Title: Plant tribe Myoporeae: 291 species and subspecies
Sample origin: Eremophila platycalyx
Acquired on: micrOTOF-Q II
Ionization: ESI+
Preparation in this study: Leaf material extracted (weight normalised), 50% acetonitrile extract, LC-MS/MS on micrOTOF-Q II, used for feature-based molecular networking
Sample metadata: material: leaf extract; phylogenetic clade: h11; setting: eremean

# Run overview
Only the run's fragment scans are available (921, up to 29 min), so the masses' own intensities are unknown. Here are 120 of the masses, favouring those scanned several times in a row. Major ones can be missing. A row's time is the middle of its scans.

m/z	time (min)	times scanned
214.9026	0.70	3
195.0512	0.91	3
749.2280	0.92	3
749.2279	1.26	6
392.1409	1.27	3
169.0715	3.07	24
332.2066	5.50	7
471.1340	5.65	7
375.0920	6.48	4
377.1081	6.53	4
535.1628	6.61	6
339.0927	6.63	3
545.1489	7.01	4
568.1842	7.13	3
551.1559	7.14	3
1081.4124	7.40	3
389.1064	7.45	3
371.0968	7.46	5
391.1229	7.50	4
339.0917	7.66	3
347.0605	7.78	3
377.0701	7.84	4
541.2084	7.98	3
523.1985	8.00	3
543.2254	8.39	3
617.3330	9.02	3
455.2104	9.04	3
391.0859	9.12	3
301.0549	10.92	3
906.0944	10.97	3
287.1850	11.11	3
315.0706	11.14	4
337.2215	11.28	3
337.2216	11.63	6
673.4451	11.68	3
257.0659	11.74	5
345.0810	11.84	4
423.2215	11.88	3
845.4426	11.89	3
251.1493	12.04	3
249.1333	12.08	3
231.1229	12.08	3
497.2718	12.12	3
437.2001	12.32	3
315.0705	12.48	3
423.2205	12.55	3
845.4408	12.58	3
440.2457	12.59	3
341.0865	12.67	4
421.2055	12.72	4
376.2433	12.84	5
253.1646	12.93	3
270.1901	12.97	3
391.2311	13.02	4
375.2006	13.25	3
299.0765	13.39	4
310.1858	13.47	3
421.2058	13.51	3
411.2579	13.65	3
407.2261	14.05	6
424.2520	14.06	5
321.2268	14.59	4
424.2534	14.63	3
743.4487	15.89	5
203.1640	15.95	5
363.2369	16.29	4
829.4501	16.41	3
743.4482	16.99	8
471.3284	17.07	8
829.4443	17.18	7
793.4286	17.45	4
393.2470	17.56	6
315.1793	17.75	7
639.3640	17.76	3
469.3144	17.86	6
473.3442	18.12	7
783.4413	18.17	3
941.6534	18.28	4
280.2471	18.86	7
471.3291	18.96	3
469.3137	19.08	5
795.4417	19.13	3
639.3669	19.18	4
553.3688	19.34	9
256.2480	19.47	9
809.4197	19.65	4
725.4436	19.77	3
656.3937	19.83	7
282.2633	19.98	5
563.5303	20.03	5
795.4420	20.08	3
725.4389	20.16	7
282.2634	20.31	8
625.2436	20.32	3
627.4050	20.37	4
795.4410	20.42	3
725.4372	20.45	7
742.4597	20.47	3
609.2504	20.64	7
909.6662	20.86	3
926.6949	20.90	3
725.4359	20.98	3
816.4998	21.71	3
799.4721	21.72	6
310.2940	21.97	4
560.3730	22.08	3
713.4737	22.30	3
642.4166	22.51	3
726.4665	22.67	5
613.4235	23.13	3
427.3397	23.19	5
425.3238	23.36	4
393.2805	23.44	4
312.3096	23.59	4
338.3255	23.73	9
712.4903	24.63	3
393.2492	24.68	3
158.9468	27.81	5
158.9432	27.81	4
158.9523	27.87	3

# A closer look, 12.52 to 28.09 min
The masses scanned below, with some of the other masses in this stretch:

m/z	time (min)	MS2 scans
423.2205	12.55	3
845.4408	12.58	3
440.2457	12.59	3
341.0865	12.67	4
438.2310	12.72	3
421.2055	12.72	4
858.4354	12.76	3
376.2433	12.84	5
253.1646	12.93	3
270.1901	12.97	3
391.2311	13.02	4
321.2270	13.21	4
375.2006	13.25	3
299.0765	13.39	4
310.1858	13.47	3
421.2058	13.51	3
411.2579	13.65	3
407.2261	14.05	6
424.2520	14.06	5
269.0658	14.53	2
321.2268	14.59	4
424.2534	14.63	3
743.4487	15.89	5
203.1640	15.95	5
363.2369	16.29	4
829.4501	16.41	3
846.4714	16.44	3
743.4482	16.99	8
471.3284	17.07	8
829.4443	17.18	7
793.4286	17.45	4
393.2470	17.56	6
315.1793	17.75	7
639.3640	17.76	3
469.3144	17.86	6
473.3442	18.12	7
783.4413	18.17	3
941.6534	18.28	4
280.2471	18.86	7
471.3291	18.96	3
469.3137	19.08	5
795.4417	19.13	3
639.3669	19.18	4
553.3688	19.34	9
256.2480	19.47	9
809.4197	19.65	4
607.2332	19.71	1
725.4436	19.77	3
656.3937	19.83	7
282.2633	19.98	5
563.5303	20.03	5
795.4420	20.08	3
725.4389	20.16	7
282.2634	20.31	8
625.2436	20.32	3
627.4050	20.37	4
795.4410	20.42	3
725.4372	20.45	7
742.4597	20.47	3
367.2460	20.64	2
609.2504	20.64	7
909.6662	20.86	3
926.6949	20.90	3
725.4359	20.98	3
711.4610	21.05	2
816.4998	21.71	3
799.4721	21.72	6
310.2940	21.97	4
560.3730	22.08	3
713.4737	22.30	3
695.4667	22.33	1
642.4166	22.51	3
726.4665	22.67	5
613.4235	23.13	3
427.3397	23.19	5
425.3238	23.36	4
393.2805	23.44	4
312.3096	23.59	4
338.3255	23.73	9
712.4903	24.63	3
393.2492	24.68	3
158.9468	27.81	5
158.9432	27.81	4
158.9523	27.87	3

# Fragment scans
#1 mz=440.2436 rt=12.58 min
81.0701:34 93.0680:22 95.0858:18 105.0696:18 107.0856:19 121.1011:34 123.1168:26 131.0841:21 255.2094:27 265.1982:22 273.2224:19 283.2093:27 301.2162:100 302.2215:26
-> Ion formula probably C23H38NO5S+. Confidence 0.68.
Peak formulas, by exact mass:
- m/z 81.0701 C6H9+
- m/z 93.0680 C7H9+
- m/z 95.0858 C7H11+
- m/z 105.0696 C8H9+
- m/z 107.0856 C8H11+
- m/z 121.1011 C9H13+
- m/z 123.1168 C9H15+
- m/z 131.0841 C10H11+
- m/z 255.2094 C19H27+
- m/z 283.2093 C17H31OS+

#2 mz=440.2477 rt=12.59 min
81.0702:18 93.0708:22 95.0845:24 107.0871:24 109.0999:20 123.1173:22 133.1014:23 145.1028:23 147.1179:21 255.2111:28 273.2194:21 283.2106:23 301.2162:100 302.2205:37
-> Ion formula probably C23H38NO5S+. Confidence 0.67.
Peak formulas, by exact mass:
- m/z 81.0702 C6H9+
- m/z 93.0708 C7H9+
- m/z 95.0845 C7H11+
- m/z 107.0871 C8H11+
- m/z 109.0999 C8H13+
- m/z 123.1173 C9H15+
- m/z 133.1014 C10H13+
- m/z 147.1179 C11H15+
- m/z 273.2194 C19H29O+
- m/z 283.2106 C17H31OS+

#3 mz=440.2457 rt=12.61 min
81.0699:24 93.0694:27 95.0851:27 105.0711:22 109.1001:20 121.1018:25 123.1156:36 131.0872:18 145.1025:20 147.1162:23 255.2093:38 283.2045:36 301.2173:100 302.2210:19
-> Ion formula probably C23H38NO5S+. Confidence 0.85.
Peak formulas, by exact mass:
- m/z 81.0699 C6H9+
- m/z 93.0694 C7H9+
- m/z 95.0851 C7H11+
- m/z 105.0711 C8H9+
- m/z 109.1001 C8H13+
- m/z 121.1018 C9H13+
- m/z 123.1156 C9H15+
- m/z 147.1162 C11H15+
- m/z 255.2093 C19H27+
- m/z 283.2045 C20H27O+

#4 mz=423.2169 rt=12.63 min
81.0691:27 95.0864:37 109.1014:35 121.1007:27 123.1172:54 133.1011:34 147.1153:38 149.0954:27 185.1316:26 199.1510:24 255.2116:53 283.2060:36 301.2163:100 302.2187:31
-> Ion formula probably C23H35O5S+. This ion alone may not settle the call. Confidence 0.74.
Peak formulas, by exact mass:
- m/z 81.0691 C6H9+
- m/z 95.0864 C7H11+
- m/z 109.1014 C8H13+
- m/z 121.1007 C9H13+
- m/z 123.1172 C9H15+
- m/z 133.1011 C10H13+
- m/z 147.1153 C11H15+
- m/z 149.0954 C10H13O+
- m/z 185.1316 C14H17+
- m/z 199.1510 C12H23S+

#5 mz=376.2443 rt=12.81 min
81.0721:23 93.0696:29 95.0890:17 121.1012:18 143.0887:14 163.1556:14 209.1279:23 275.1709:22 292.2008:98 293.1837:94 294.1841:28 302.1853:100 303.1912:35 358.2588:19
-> Ion formula probably C22H34NO4+. This scan alone may not settle the call.

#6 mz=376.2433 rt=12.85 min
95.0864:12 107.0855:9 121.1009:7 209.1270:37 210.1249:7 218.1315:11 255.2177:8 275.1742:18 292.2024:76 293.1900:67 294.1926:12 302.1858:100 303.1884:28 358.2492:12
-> Ion formula probably C22H34NO4+. This scan alone may not settle the call. Confidence 0.61.
Peak formulas, by exact mass:
- m/z 95.0864 C7H11+
- m/z 107.0855 C8H11+
- m/z 121.1009 C9H13+
- m/z 293.1900 C21H25O+

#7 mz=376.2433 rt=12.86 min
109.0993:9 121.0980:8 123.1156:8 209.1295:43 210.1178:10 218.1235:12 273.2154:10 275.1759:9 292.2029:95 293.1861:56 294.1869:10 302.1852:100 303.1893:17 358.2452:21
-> Ion formula probably C22H34NO4+. This scan alone may not settle the call. Confidence 0.52.
Peak formulas, by exact mass:
- m/z 109.0993 C8H13+
- m/z 123.1156 C9H15+
- m/z 275.1759 C21H23+

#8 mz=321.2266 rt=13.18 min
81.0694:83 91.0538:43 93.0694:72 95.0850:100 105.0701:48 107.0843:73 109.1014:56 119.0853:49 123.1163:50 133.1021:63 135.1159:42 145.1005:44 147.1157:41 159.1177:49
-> Ion formula probably C16H33O6+. This spectrum alone may not be enough to confirm it. Confidence 0.54.
Peak formulas, by exact mass:
- m/z 81.0694 C6H9+
- m/z 91.0538 C7H7+
- m/z 93.0694 C7H9+
- m/z 95.0850 C7H11+
- m/z 105.0701 C8H9+
- m/z 107.0843 C8H11+
- m/z 109.1014 C8H13+
- m/z 119.0853 C9H11+
- m/z 123.1163 C9H15+
- m/z 133.1021 C10H13+
- m/z 135.1159 C10H15+
- m/z 145.1005 C11H13+
- m/z 147.1157 C11H15+
- m/z 159.1177 C12H15+

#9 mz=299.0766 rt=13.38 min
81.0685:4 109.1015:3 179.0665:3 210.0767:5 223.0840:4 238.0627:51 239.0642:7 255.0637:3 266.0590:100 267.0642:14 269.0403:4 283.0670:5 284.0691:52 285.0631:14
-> Likely metal adduct ion. Confidence 0.77.

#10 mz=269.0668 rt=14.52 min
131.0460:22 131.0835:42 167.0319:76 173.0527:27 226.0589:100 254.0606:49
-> Likely calcium adduct ion: CaC11H17O5+. Confidence 0.64.

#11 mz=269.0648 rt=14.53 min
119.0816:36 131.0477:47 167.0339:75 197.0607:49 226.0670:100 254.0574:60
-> Likely calcium adduct ion: CaC11H17O5+. Confidence 0.64.

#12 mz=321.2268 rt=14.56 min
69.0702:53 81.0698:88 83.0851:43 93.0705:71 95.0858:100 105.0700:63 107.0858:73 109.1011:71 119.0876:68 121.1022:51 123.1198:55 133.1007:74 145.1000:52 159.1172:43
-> Likely formula C16H32O6 ([M+H]+, ion C16H33O6+). This scan alone may not settle the call. Confidence 0.85.
Peak formulas, by exact mass:
- m/z 69.0702 C5H9+
- m/z 81.0698 C6H9+
- m/z 83.0851 C6H11+
- m/z 93.0705 C7H9+
- m/z 95.0858 C7H11+
- m/z 105.0700 C8H9+
- m/z 107.0858 C8H11+
- m/z 109.1011 C8H13+
- m/z 121.1022 C9H13+
- m/z 133.1007 C10H13+
- m/z 145.1000 C11H13+
- m/z 159.1172 C12H15+

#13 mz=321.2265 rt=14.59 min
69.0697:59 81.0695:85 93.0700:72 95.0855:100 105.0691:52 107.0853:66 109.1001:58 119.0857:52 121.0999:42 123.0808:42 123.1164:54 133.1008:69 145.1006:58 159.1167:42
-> Likely formula C16H32O6 ([M+H]+, ion C16H33O6+). This scan alone may not settle the call. Confidence 0.72.
Peak formulas, by exact mass:
- m/z 69.0697 C5H9+
- m/z 81.0695 C6H9+
- m/z 93.0700 C7H9+
- m/z 95.0855 C7H11+
- m/z 105.0691 C8H9+
- m/z 107.0853 C8H11+
- m/z 109.1001 C8H13+
- m/z 119.0857 C9H11+
- m/z 121.0999 C9H13+
- m/z 123.0808 C8H11O+
- m/z 123.1164 C9H15+
- m/z 133.1008 C10H13+
- m/z 145.1006 C11H13+
- m/z 159.1167 C12H15+

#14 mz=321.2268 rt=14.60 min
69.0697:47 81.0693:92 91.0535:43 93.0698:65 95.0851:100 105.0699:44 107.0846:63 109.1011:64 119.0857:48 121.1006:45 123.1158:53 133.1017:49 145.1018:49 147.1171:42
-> Likely formula C16H32O6 ([M+H]+, ion C16H33O6+). This scan alone may not settle the call. Confidence 0.78.
Peak formulas, by exact mass:
- m/z 69.0697 C5H9+
- m/z 81.0693 C6H9+
- m/z 91.0535 C7H7+
- m/z 93.0698 C7H9+
- m/z 95.0851 C7H11+
- m/z 105.0699 C8H9+
- m/z 107.0846 C8H11+
- m/z 109.1011 C8H13+
- m/z 119.0857 C9H11+
- m/z 121.1006 C9H13+
- m/z 123.1158 C9H15+
- m/z 133.1017 C10H13+
- m/z 145.1018 C11H13+
- m/z 147.1171 C11H15+

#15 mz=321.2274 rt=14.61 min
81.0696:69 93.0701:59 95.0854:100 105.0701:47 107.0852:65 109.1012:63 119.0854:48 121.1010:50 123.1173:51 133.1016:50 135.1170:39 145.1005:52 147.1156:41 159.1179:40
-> Ion formula probably C16H33O6+. This scan alone may not settle the call. Confidence 0.71.
Peak formulas, by exact mass:
- m/z 81.0696 C6H9+
- m/z 93.0701 C7H9+
- m/z 95.0854 C7H11+
- m/z 105.0701 C8H9+
- m/z 107.0852 C8H11+
- m/z 109.1012 C8H13+
- m/z 119.0854 C9H11+
- m/z 121.1010 C9H13+
- m/z 123.1173 C9H15+
- m/z 133.1016 C10H13+
- m/z 135.1170 C10H15+
- m/z 145.1005 C11H13+
- m/z 147.1156 C11H15+
- m/z 159.1179 C12H15+

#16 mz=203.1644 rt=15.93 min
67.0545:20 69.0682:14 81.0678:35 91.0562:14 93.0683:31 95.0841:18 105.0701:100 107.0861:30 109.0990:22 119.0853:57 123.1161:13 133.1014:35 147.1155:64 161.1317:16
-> The ion is C11H23O3+. Confidence 0.97.
Peak formulas, by exact mass:
- m/z 67.0545 C5H7+
- m/z 69.0682 C5H9+
- m/z 93.0683 C7H9+
- m/z 95.0841 C7H11+
- m/z 105.0701 C8H9+
- m/z 107.0861 C8H11+
- m/z 119.0853 C9H11+
- m/z 123.1161 C9H15+
- m/z 133.1014 C10H13+

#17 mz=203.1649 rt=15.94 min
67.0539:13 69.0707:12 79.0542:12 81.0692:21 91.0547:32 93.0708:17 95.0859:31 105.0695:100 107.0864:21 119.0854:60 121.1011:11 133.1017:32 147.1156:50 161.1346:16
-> The ion is C11H23O3+. Confidence 0.97.
Peak formulas, by exact mass:
- m/z 67.0539 C5H7+
- m/z 69.0707 C5H9+
- m/z 79.0542 C6H7+
- m/z 81.0692 C6H9+
- m/z 91.0547 C7H7+
- m/z 93.0708 C7H9+
- m/z 95.0859 C7H11+
- m/z 105.0695 C8H9+
- m/z 107.0864 C8H11+
- m/z 119.0854 C9H11+
- m/z 121.1011 C9H13+
- m/z 133.1017 C10H13+

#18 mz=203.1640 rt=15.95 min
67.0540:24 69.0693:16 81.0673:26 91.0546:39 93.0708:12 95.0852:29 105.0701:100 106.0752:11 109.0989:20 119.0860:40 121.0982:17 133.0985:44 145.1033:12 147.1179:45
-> The ion is C11H23O3+. Confidence 0.97.
Peak formulas, by exact mass:
- m/z 67.0540 C5H7+
- m/z 69.0693 C5H9+
- m/z 91.0546 C7H7+
- m/z 93.0708 C7H9+
- m/z 95.0852 C7H11+
- m/z 105.0701 C8H9+
- m/z 119.0860 C9H11+

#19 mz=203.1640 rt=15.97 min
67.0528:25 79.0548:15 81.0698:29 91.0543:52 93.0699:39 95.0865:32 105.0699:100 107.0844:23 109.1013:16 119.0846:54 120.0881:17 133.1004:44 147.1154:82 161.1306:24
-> The ion is C11H23O3+. Confidence 0.97.
Peak formulas, by exact mass:
- m/z 67.0528 C5H7+
- m/z 79.0548 C6H7+
- m/z 81.0698 C6H9+
- m/z 91.0543 C7H7+
- m/z 93.0699 C7H9+
- m/z 95.0865 C7H11+
- m/z 105.0699 C8H9+
- m/z 107.0844 C8H11+
- m/z 109.1013 C8H13+
- m/z 119.0846 C9H11+
- m/z 133.1004 C10H13+

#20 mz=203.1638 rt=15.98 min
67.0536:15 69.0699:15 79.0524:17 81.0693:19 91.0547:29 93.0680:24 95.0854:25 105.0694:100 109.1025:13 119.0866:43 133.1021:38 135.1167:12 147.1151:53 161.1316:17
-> The ion is C11H23O3+. Confidence 0.97.
Peak formulas, by exact mass:
- m/z 67.0536 C5H7+
- m/z 69.0699 C5H9+
- m/z 79.0524 C6H7+
- m/z 81.0693 C6H9+
- m/z 91.0547 C7H7+
- m/z 93.0680 C7H9+
- m/z 95.0854 C7H11+
- m/z 105.0694 C8H9+
- m/z 109.1025 C8H13+
- m/z 119.0866 C9H11+
- m/z 133.1021 C10H13+
- m/z 135.1167 C10H15+

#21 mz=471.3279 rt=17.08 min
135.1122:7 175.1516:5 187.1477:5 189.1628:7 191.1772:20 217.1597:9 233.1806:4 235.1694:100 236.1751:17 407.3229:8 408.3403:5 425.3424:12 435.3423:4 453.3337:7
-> Ion formula probably C26H47O7+. Confidence 0.51.
Peak formulas, by exact mass:
- m/z 187.1477 C14H19+
- m/z 189.1628 C14H21+
- m/z 191.1772 C14H23+
- m/z 217.1597 C15H21O+
- m/z 235.1694 C15H23O2+

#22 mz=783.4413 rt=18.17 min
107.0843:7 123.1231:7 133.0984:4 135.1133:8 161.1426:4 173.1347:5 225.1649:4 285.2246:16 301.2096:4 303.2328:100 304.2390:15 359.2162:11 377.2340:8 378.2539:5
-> Ion formula probably C41H67O14+. This scan alone may not settle the call. Confidence 0.69.
Peak formulas, by exact mass:
- m/z 107.0843 C8H11+
- m/z 225.1649 C17H21+
- m/z 303.2328 C20H31O2+
- m/z 377.2340 C22H33O5+

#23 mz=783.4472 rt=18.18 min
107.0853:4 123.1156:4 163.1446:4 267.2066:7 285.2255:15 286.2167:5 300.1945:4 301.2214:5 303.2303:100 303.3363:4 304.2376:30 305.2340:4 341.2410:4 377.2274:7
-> Ion formula probably C41H67O14+. This scan alone may not settle the call. Confidence 0.68.
Peak formulas, by exact mass:
- m/z 107.0853 C8H11+
- m/z 123.1156 C9H15+
- m/z 303.2303 C20H31O2+

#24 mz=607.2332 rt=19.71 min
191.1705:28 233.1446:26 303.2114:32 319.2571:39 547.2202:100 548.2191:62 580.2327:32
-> Ion formula probably C28H40NaO13+. This scan alone may not settle the call. Confidence 0.82.

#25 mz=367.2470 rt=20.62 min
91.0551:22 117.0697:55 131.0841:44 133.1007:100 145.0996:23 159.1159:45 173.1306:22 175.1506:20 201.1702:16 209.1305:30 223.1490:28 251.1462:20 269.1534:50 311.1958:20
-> Ion formula probably C21H35O5+. Confidence 0.54.
Peak formulas, by exact mass:
- m/z 91.0551 C7H7+
- m/z 117.0697 C9H9+
- m/z 131.0841 C10H11+
- m/z 133.1007 C10H13+
- m/z 145.0996 C11H13+
- m/z 159.1159 C12H15+
- m/z 173.1306 C13H17+
- m/z 269.1534 C18H21O2+

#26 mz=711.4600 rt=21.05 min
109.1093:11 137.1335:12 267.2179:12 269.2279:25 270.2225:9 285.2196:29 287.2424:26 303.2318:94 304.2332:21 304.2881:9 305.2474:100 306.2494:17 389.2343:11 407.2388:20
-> A weak lead: PA 36:5;O, C39H67O9P, [M+H]+. Confidence 0.57.
Peak formulas, by exact mass:
- m/z 137.1335 C10H17+
- m/z 269.2279 C20H29+
- m/z 285.2196 C20H29O+
- m/z 303.2318 C20H31O2+
- m/z 305.2474 C20H33O2+

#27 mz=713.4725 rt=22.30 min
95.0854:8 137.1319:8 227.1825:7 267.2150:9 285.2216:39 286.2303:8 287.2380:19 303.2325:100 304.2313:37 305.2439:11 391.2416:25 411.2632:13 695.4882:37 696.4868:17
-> Ion formula probably C39H70O9P+. Confidence 0.53.
Peak formulas, by exact mass:
- m/z 95.0854 C7H11+
- m/z 137.1319 C10H17+
- m/z 285.2216 C20H29O+
- m/z 287.2380 C20H31O+
- m/z 303.2325 C20H31O2+
- m/z 305.2439 C20H33O2+

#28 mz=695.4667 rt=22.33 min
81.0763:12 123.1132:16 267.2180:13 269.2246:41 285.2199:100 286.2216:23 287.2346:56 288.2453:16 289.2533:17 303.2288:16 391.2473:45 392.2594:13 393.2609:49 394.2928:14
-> A weak lead: PA 36:4;O, C39H69O9P, [M+H-H2O]+. Confidence 0.64.
Peak formulas, by exact mass:
- m/z 269.2246 C20H29+
- m/z 285.2199 C20H29O+
- m/z 287.2346 C20H31O+
- m/z 289.2533 C20H33O+
- m/z 303.2288 C20H31O2+
- m/z 391.2473 C23H35O5+
- m/z 393.2609 C23H37O5+

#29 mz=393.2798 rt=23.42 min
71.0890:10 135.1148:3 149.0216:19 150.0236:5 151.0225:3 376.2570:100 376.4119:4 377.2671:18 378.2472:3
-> Ion formula probably C21H37N4O3+. Confidence 0.64.
Candidates for C21H33N3O3 [M+NH4]+, with the chance of each:
- CC(C)(C)C(=O)Nc1cc(NC(=O)C(C)(C)C)cc(NC(=O)C(C)(C)C)c1, p=25%
- something else, p=75%
Peak formulas, by exact mass:
- m/z 376.2570 C21H34N3O3+ (loss of NH3)

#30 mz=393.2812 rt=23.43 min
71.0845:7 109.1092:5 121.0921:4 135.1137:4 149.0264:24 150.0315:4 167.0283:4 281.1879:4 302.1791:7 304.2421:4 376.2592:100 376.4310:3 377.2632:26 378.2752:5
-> Ion formula probably C21H37N4O3+. This scan alone may not settle the call. Confidence 0.76.
Candidates for C21H33N3O3 [M+NH4]+, with the chance of each:
- CC(C)(C)C(=O)Nc1cc(NC(=O)C(C)(C)C)cc(NC(=O)C(C)(C)C)c1, p=46%
- N-[3,5-bis(2-methylbutanoylamino)phenyl]-2-methylbutanamide, CCC(C)C(=O)Nc1cc(NC(=O)C(C)CC)cc(NC(=O)C(C)CC)c1, p=3%
- something else, p=51%
Peak formulas, by exact mass:
- m/z 71.0845 C5H11+
- m/z 376.2592 C21H34N3O3+ (loss of NH3)

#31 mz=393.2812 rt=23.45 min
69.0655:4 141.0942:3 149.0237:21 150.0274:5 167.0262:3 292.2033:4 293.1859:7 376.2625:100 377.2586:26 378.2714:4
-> Ion formula probably C21H37N4O3+. Confidence 0.64.
Candidates for C21H33N3O3 [M+NH4]+, with the chance of each:
- CC(C)(C)C(=O)Nc1cc(NC(=O)C(C)(C)C)cc(NC(=O)C(C)(C)C)c1, p=25%
- something else, p=75%
Peak formulas, by exact mass:
- m/z 149.0237 C8H5O3+
- m/z 292.2033 C16H26N3O2+
- m/z 293.1859 C16H25N2O3+
- m/z 376.2625 C21H34N3O3+ (loss of NH3)
- m/z 377.2586 C20H33N4O3+ (loss of CH4)

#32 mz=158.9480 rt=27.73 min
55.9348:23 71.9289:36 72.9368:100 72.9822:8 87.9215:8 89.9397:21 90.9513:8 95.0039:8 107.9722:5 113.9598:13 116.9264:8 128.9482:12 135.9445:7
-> Likely inorganic or metal-containing ion. Confidence 0.80.

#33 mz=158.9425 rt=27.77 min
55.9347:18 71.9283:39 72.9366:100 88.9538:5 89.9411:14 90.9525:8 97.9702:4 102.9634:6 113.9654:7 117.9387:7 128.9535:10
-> Likely inorganic or metal-containing ion. Confidence 0.80.

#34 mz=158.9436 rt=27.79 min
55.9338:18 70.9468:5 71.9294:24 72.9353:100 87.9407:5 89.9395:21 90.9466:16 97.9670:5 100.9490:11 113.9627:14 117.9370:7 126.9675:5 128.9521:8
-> Likely inorganic or metal-containing ion. Confidence 0.80.

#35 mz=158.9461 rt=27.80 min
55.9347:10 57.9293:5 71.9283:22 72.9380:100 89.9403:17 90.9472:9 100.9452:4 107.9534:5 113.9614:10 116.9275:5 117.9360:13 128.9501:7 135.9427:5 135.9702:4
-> Likely inorganic or metal-containing ion. Confidence 0.80.

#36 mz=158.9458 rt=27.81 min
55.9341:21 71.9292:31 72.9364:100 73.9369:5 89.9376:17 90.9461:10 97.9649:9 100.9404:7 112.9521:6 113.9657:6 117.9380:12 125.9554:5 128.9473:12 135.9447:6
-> Likely inorganic or metal-containing ion. Confidence 0.80.

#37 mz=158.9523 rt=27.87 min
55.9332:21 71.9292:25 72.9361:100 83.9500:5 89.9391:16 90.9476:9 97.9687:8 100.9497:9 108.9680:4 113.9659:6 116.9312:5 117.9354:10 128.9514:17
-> Likely inorganic or metal-containing ion. Confidence 0.80.

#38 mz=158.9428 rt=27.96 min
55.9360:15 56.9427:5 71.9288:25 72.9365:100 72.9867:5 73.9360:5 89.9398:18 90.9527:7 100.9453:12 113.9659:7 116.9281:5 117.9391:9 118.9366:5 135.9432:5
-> Likely inorganic or metal-containing ion. Confidence 0.80.

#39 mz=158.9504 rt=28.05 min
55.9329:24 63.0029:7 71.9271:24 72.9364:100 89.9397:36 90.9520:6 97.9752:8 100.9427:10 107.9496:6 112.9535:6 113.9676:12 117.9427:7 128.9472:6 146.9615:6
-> Likely inorganic or metal-containing ion. Confidence 0.80.

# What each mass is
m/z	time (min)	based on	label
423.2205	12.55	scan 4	tentatively C23H35O5S+
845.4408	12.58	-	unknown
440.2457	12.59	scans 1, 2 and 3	tentatively C23H38NO5S+
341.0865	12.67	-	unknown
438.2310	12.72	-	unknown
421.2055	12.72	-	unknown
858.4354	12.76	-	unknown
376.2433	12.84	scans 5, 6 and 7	tentatively C22H34NO4+
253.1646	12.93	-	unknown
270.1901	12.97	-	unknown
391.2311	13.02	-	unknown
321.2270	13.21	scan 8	tentatively C16H33O6+
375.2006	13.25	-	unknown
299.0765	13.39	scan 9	probably a metal adduct ion
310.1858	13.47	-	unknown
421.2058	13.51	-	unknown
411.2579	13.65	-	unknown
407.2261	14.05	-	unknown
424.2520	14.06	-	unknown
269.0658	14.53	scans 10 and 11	probably a calcium adduct ion
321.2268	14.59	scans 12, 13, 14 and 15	probably C16H32O6 [M+H]+
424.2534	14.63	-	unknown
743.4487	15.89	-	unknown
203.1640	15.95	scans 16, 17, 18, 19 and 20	C11H23O3+
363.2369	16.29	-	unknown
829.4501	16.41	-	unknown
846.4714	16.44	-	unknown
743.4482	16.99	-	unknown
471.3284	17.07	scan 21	tentatively C26H47O7+
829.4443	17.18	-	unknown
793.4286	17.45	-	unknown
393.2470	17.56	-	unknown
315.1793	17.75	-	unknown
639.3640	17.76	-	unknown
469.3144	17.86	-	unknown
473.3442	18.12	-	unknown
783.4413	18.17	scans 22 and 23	tentatively C41H67O14+
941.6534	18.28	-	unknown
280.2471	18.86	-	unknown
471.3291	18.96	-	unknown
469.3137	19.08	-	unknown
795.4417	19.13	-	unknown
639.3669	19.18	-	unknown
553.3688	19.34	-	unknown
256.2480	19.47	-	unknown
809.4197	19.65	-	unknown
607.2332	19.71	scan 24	tentatively C28H40NaO13+
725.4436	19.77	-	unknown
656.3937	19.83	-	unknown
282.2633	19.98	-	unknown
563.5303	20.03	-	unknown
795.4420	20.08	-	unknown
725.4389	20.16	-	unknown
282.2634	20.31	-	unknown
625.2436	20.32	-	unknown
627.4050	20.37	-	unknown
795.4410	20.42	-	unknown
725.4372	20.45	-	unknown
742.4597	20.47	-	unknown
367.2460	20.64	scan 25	tentatively C21H35O5+
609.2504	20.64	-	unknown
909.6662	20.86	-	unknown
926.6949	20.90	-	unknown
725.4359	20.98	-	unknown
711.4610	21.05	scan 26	tentatively PA 36:5;O, C39H67O9P [M+H]+
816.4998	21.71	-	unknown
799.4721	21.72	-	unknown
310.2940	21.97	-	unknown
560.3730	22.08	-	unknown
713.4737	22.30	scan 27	tentatively C39H70O9P+
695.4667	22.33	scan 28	tentatively PA 36:4;O, C39H69O9P [M+H-H2O]+
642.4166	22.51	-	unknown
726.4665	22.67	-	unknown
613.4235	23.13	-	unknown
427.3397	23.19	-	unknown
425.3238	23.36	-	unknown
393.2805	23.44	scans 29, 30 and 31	tentatively C21H37N4O3+
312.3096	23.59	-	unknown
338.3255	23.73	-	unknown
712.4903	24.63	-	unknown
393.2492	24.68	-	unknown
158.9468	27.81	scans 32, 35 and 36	probably an inorganic or metal-containing ion
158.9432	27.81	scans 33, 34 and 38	probably an inorganic or metal-containing ion
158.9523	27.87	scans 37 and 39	probably an inorganic or metal-containing ion